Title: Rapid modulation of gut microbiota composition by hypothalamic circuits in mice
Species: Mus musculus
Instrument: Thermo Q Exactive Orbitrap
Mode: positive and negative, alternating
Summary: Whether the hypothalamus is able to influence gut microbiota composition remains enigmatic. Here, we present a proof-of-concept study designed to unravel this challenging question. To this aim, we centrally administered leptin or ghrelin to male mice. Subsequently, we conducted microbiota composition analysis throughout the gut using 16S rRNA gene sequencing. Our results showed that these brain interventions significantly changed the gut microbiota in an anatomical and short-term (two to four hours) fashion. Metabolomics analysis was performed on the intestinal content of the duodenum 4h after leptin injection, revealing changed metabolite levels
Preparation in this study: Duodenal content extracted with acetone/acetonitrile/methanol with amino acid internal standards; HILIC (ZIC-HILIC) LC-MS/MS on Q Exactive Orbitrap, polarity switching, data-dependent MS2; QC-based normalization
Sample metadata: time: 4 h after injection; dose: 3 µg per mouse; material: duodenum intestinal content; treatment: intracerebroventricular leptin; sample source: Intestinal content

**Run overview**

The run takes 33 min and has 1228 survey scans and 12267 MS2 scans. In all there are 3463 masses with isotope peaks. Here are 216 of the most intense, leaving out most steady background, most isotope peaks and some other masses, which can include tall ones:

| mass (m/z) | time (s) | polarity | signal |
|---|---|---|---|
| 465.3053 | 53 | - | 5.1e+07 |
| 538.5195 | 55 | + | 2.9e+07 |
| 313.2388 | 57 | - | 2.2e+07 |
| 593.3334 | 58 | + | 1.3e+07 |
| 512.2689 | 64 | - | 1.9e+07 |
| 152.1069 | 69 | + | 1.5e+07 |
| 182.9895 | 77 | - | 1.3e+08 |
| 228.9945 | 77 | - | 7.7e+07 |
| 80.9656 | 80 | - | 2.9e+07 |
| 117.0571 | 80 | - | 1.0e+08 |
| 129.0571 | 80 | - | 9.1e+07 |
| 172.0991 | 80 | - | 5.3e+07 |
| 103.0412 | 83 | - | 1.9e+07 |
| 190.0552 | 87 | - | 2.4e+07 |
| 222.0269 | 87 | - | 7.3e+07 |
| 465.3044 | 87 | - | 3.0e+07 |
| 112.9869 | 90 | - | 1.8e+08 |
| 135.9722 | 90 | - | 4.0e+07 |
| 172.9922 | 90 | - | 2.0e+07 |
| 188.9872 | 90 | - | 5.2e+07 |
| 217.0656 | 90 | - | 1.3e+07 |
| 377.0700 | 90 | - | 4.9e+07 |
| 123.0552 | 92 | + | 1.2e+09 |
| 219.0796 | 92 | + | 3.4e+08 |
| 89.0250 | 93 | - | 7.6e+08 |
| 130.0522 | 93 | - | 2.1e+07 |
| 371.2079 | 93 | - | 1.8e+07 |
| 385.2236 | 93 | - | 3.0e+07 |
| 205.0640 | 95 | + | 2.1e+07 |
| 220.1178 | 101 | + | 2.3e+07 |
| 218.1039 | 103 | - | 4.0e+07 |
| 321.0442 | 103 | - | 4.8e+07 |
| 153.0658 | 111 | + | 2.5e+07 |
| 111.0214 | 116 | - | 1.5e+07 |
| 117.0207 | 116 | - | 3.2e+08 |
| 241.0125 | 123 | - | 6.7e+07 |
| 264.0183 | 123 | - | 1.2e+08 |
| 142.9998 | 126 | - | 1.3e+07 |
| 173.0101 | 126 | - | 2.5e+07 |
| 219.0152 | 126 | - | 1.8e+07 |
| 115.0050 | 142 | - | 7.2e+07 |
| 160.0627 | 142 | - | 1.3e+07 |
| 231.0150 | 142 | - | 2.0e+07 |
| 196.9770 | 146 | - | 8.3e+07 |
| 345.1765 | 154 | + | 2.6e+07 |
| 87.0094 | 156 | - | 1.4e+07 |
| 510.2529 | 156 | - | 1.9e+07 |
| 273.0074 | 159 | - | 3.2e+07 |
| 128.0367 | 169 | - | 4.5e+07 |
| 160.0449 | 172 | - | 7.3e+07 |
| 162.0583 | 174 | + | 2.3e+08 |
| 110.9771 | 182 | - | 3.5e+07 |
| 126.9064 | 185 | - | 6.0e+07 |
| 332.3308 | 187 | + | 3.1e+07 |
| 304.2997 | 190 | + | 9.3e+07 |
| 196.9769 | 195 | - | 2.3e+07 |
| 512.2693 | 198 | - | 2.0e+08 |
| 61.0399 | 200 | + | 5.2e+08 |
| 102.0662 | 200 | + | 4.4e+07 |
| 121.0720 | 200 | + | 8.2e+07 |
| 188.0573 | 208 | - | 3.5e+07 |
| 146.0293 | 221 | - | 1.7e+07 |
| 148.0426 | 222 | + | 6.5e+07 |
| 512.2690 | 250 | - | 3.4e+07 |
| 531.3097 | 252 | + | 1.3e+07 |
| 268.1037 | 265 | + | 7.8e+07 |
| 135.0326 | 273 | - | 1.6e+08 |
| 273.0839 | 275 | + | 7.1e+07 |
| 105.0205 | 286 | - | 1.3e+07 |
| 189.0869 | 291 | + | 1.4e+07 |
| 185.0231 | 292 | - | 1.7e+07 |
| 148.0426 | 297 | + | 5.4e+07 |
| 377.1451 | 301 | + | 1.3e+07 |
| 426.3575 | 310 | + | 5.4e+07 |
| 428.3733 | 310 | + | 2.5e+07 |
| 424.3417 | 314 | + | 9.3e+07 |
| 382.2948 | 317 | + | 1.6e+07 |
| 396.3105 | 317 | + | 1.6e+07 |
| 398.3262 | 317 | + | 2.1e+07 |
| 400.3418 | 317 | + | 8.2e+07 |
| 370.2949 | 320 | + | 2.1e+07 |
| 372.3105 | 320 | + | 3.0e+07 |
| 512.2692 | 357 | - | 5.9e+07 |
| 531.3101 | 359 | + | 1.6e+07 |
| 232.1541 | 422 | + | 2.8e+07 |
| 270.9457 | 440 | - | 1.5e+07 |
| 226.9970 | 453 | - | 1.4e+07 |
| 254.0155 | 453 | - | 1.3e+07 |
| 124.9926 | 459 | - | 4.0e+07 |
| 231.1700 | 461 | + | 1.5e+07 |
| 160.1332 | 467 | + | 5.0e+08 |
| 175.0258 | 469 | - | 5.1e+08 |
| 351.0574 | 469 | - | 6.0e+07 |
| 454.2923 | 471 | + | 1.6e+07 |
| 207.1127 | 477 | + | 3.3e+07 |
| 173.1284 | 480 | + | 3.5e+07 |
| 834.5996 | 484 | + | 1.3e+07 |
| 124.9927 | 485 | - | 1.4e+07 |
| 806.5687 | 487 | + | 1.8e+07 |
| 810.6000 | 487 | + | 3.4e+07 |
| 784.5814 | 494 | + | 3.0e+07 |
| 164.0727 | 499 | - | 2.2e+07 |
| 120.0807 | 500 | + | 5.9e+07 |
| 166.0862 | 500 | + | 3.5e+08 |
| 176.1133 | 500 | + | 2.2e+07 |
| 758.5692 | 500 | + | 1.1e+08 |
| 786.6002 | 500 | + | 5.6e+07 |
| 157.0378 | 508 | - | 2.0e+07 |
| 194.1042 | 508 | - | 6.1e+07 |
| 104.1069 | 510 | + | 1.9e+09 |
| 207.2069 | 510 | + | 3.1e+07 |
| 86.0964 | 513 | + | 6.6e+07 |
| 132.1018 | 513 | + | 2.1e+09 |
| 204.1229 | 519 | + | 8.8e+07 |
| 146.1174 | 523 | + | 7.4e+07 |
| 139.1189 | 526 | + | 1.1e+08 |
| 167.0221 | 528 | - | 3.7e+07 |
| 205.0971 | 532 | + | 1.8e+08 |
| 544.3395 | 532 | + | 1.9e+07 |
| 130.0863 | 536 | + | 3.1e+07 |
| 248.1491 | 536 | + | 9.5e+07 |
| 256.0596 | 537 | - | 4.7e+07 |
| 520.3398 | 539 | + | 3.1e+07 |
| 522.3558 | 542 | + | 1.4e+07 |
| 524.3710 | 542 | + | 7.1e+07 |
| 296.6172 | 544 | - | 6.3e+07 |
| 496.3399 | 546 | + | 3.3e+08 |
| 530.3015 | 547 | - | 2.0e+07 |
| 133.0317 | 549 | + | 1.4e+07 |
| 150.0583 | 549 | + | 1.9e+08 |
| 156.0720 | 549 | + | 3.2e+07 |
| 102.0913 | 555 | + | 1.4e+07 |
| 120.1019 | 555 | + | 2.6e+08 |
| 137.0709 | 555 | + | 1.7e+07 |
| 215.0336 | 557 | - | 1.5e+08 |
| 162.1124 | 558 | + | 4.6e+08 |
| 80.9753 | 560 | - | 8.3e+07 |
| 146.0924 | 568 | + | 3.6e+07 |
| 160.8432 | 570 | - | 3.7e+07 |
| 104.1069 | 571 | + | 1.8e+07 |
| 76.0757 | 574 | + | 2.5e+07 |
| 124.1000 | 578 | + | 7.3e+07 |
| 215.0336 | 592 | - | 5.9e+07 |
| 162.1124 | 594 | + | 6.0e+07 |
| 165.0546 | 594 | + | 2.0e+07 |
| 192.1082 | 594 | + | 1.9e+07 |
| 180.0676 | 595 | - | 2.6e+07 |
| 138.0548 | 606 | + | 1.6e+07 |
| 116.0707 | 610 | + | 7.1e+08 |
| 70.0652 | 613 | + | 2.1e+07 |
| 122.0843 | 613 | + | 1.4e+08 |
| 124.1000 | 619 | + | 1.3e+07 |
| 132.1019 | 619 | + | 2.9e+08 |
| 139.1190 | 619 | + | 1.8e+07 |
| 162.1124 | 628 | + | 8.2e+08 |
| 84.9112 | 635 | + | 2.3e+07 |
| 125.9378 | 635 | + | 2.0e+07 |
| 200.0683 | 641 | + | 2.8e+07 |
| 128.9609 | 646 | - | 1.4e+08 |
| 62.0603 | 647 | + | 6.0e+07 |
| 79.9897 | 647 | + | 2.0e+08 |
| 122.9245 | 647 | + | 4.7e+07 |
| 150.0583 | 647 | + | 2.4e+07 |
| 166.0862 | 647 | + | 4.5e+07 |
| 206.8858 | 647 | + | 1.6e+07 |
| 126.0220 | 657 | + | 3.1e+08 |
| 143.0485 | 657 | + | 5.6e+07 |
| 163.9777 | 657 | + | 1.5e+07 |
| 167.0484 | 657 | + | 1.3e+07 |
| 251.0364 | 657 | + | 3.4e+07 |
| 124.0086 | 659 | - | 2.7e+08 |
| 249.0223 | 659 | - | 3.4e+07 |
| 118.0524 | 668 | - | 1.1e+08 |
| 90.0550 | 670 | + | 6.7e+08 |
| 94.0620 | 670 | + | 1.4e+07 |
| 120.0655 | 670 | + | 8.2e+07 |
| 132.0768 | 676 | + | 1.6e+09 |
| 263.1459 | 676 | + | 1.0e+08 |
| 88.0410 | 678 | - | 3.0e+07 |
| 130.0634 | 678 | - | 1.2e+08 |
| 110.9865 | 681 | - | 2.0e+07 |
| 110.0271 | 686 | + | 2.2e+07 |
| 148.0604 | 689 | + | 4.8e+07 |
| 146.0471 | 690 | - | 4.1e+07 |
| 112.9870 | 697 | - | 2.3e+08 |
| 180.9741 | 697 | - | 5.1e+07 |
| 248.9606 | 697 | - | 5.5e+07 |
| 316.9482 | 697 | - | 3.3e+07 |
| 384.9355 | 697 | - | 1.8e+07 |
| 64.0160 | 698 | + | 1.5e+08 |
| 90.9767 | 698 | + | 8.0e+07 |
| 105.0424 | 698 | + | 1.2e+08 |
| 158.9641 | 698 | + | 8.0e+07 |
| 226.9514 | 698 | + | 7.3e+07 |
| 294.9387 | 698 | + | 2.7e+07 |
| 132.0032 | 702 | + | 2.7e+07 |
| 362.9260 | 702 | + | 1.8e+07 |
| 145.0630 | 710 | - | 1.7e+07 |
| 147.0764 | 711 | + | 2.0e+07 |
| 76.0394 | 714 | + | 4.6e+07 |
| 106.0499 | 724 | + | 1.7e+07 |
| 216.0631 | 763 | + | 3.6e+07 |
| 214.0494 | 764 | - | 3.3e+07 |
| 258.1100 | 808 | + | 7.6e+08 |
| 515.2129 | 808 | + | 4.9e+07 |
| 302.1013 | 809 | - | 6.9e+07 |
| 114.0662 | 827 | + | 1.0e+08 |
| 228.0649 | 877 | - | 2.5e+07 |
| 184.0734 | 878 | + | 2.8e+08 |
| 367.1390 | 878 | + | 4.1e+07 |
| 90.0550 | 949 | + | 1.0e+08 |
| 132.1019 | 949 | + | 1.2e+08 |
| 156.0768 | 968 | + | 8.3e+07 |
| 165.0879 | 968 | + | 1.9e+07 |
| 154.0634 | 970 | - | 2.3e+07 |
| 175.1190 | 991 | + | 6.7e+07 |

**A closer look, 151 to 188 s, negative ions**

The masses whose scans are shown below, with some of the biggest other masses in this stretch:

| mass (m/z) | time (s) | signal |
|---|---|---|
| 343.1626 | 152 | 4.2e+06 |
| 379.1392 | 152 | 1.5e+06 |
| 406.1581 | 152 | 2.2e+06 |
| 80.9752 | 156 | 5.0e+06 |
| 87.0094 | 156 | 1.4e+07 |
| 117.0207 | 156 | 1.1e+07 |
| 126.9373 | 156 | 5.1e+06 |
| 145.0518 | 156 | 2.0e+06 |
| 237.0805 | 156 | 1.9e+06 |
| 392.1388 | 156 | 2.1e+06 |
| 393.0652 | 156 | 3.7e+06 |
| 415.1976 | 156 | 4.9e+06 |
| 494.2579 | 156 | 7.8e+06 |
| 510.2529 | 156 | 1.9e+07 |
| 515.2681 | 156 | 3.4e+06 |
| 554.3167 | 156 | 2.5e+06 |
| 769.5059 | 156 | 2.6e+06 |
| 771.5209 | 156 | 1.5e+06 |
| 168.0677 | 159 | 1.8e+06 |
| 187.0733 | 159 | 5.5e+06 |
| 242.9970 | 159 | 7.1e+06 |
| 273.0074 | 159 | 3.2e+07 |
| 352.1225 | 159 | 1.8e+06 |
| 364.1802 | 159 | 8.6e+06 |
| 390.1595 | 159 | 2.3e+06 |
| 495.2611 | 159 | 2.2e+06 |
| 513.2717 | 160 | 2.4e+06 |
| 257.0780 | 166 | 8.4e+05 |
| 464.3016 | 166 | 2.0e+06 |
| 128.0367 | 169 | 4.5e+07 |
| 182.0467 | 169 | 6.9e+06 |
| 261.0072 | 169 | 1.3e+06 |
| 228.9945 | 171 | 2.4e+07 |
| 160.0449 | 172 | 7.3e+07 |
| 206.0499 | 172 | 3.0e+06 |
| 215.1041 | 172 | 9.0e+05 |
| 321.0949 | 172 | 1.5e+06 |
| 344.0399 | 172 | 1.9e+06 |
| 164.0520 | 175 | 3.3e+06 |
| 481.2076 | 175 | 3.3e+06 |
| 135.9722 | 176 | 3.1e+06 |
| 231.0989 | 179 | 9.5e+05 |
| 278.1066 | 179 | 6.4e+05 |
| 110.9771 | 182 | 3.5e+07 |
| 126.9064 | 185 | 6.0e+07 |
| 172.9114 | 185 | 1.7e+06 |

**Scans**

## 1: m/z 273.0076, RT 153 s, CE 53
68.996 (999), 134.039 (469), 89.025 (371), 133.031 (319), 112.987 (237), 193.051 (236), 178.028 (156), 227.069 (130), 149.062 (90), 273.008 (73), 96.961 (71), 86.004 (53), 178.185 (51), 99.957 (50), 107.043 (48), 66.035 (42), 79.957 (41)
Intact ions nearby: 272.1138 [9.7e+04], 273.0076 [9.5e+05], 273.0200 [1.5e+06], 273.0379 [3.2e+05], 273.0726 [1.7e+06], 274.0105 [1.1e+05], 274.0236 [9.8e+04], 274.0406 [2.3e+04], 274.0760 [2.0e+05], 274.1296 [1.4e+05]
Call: C10H9O7S-; most likely C10H10O7S as [M-H]-. No structure assigned. The spectrum may be mixed.

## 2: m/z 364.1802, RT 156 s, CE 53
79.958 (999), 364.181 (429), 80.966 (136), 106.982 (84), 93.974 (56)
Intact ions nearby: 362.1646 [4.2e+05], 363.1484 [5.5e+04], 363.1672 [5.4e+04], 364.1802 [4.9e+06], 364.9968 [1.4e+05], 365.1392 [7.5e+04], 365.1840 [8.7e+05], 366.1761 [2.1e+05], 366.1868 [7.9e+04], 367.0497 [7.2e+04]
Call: Ion formula probably C16H30NO6S-. Estimated probability 0.60.
Chance of each structure for C16H31NO6S [M-H]-:
  O=C(O)CCCCCCCCCCCCC(=O)NCCS(=O)(=O)O (in silico): 0.10
  not listed: 0.90
Peak assignments:
  80.966: HO3S-
  364.181: C16H30NO6S- (precursor)

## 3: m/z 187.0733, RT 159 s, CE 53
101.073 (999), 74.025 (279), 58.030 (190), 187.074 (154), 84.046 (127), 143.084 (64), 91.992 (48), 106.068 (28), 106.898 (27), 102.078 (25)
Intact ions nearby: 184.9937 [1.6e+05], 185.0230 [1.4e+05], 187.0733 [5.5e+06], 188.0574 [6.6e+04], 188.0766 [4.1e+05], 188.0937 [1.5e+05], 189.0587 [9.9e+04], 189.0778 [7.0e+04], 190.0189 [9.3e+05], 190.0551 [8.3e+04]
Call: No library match. No confident formula. Precursor loses C3H2O3 to 101.073, C5H7NO3 to 58.030. Low-mass fragments fit 74.025 C2H4NO2-, 58.030 C2H4NO-. Often a marker: 74.025 (glycinate); isomers are possible.

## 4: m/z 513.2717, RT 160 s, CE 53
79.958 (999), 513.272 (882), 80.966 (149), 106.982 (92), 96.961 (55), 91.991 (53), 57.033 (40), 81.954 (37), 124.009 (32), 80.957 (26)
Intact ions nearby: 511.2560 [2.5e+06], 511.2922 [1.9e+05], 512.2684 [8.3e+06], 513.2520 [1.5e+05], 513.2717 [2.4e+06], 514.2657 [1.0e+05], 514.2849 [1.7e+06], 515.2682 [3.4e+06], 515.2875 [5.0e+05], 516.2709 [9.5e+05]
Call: C26H42NO7S-; most likely C26H43NO7S as [M-H]-. No structure assigned. The selected precursor is its M+1 isotope peak. Estimated probability 0.85.

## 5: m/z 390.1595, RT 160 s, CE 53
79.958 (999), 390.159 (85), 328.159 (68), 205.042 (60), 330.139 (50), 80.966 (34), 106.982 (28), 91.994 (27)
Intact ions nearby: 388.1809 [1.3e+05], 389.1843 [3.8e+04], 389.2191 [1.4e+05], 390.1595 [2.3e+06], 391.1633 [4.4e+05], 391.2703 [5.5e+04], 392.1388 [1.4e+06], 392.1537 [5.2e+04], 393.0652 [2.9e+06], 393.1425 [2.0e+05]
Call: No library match. Ranked ion formulas (unconfirmed): C17H28NO7S- 0.26.

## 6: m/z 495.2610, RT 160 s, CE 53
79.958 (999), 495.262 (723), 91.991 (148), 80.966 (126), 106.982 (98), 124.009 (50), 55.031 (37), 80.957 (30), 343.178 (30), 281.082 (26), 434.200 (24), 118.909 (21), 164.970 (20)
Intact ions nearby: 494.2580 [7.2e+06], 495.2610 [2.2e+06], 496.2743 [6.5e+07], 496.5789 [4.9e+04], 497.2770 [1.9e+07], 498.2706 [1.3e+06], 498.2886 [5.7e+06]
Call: C26H40NO6S-; most likely C26H41NO6S as [M-H]-. No structure assigned. Estimated probability 0.75. Class: Steroids and steroid derivatives. The selected precursor is its M+1 isotope peak.

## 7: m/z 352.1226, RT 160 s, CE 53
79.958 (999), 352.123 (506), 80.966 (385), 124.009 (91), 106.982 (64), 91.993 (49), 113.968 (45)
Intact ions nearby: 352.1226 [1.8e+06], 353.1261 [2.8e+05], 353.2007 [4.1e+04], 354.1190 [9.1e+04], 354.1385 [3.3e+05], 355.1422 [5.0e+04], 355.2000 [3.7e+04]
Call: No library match. Ranked ion formulas (unconfirmed): C17H22NO5S- 0.44.

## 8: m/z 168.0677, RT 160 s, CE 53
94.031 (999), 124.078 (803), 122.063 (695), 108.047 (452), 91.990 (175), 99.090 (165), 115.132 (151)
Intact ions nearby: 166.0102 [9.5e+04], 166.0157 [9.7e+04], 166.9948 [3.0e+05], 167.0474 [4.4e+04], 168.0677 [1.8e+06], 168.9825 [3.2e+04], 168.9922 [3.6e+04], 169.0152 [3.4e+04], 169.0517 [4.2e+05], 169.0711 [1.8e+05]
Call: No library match. No confident formula. Precursor loses CO2 to 124.078, CH2O2 to 122.063, C2H4O2 to 108.047.

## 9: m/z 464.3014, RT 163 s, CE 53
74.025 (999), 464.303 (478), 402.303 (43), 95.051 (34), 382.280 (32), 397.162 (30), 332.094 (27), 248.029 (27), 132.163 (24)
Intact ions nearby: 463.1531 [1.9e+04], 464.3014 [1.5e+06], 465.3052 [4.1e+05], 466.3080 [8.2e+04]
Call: C26H42NO6-; most likely C26H43NO6 as [M-H]-. No structure assigned. Estimated probability 0.98. Class: Steroids and steroid derivatives.
Chance of each structure for C26H43NO6 [M-H]-:
  glycohyocholic acid, CC(CCC(=O)NCC(=O)O)C1CCC2C3C(O)C(O)C4CC(O)CCC4(C)C3CCC12C: 0.16
  glycocholic acid, CC(CCC(=O)NCC(=O)O)C1CCC2C3C(O)CC4CC(O)CCC4(C)C3CC(O)C12C: 0.15
  CC(CCC(=O)NCC(=O)O)C1CCC2C3(O)CCC4CC(O)CCC4(C)C3CC(O)C12C: 0.03
  not listed: 0.66
Peak assignments:
  74.025: C2H4NO2-
  402.303: C25H40NO3-
  464.303: C26H42NO6- (precursor)

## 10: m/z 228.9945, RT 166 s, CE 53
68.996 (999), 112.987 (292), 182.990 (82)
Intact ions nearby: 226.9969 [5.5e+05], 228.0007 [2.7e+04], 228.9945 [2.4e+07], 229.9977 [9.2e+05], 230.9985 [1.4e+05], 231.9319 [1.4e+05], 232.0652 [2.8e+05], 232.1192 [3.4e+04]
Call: Ion formula probably C4H3F6O4-. Estimated probability 0.84.
Peak assignments:
  68.996: CF3-
  182.990: C3HF6O2-

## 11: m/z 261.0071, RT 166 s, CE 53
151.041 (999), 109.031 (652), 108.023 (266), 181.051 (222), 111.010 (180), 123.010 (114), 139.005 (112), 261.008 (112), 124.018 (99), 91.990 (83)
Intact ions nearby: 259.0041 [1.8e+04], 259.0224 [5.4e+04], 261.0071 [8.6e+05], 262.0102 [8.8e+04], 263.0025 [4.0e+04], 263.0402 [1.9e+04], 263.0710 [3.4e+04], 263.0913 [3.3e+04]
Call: Ion formula probably C9H9O7S-. Another ion of the same compound would help confirm this.

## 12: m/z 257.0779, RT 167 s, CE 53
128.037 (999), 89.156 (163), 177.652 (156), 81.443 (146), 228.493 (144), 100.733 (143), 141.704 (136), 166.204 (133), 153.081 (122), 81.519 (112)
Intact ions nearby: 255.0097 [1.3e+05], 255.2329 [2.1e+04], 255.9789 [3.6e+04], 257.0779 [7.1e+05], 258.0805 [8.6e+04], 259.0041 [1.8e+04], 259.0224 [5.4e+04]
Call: Ion formula probably C10H13N2O6-. Some main peaks are unassigned, so the spectrum may be mixed.

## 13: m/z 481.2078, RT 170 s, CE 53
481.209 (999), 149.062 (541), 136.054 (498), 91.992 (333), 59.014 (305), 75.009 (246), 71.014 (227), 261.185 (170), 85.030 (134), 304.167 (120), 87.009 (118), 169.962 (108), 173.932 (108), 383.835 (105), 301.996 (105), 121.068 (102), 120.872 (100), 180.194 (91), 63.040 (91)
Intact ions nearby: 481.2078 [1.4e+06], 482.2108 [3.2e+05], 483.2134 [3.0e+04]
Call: Ion formula probably C24H33O10-. A better scan would help confirm this.

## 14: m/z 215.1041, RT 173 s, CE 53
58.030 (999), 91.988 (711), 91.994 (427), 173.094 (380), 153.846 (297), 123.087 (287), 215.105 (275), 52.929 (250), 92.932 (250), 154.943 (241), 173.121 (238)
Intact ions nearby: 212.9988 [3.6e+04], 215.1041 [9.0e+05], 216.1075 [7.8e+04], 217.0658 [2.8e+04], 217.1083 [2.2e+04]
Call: Ion formula probably C9H15N2O4-. A better scan would help confirm this. Some main peaks are unassigned, so the spectrum may be mixed.

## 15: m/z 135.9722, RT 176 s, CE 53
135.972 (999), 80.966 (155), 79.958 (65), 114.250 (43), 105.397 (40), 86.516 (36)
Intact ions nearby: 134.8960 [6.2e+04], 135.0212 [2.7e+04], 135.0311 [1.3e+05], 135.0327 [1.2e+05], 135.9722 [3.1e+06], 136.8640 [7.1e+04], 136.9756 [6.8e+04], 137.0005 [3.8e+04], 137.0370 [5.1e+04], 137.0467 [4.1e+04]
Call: Reads as inorganic or metal-containing ion. A better scan would help confirm this. Estimated probability 0.78.

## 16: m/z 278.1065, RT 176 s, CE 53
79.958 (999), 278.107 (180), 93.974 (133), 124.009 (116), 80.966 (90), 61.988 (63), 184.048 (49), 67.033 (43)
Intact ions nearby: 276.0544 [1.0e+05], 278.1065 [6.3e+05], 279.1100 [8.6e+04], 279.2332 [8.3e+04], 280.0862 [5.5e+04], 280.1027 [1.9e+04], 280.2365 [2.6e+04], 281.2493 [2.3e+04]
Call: Ion formula probably C11H20NO5S-. Estimated probability 0.72.
Peak assignments:
  80.966: HO3S-
  278.107: C11H20NO5S- (precursor)

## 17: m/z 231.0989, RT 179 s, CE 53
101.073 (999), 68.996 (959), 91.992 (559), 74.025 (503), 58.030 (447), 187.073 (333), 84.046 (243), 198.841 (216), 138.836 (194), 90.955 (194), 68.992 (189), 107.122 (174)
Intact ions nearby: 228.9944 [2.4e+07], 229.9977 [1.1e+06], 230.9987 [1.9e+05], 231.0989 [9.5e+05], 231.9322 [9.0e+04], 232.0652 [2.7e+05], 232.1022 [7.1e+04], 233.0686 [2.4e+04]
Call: C9H15N2O5-; most likely C9H16N2O5 as [M-H]-. No structure assigned.

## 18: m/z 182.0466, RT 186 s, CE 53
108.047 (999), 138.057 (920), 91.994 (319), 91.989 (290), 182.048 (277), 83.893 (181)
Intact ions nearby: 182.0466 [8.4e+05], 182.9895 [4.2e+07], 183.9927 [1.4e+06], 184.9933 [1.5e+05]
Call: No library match. No confident formula. Precursor loses CO2 to 138.057, C2H2O3 to 108.047.

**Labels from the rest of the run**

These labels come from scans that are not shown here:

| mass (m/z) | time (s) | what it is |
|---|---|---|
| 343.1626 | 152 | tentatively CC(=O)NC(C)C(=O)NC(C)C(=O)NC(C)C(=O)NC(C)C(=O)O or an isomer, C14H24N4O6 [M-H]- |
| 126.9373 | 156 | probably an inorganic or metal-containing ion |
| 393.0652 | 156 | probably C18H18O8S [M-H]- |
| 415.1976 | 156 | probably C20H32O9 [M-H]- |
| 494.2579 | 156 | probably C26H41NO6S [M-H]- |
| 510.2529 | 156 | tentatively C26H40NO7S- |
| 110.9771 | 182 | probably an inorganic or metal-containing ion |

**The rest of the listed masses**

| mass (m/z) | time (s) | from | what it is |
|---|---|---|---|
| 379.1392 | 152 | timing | probably [M+Cl]- of the molecule that gives 343.1626 (C14H24N4O6) |
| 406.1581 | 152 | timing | probably [M+NO3]- of the molecule that gives 343.1626 (C14H24N4O6) |
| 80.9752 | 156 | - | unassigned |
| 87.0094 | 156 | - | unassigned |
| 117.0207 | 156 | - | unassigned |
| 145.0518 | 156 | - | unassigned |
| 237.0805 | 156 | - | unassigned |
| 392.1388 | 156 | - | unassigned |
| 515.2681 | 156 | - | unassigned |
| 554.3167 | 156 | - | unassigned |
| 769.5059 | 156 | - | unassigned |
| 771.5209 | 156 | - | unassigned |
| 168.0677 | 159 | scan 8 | unassigned |
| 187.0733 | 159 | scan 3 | unassigned |
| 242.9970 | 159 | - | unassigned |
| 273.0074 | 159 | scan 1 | probably C10H10O7S [M-H]- (the spectrum may be mixed) |
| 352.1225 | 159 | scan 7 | unassigned |
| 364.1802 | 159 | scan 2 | tentatively C16H30NO6S- |
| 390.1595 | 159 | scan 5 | unassigned |
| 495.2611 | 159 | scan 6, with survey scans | probably an isotope peak of 494.2579 |
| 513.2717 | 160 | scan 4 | perhaps an isotope peak of C26H42NO7S- |
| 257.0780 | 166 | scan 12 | tentatively C10H13N2O6- (the spectrum may be mixed) |
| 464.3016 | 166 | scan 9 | probably C26H43NO6 [M-H]- |
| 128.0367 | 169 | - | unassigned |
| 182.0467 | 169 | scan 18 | unassigned |
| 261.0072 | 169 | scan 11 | tentatively C9H9O7S- |
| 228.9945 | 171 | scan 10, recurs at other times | tentatively C4H3F6O4- (perhaps background, or a peak's tail) |
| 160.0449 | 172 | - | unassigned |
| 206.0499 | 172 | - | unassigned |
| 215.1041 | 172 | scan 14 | tentatively C9H15N2O4- (the spectrum may be mixed) |
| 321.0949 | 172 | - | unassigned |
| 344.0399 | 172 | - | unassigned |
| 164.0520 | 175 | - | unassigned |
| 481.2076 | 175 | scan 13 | tentatively C24H33O10- |
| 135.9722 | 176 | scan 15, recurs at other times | probably an inorganic or metal-containing ion (perhaps background, or a peak's tail) |
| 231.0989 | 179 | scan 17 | probably C9H16N2O5 [M-H]- |
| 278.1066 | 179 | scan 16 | tentatively C11H20NO5S- |
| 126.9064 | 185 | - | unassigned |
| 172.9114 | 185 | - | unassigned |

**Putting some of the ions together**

- At 152 s, 3 masses probably come from one molecule, tentatively CC(=O)NC(C)C(=O)NC(C)C(=O)NC(C)C(=O)NC(C)C(=O)O or an isomer (C14H24N4O6): 343.1626 [M-H]-, 379.1392 [M+Cl]- and 406.1581 [M+NO3]-.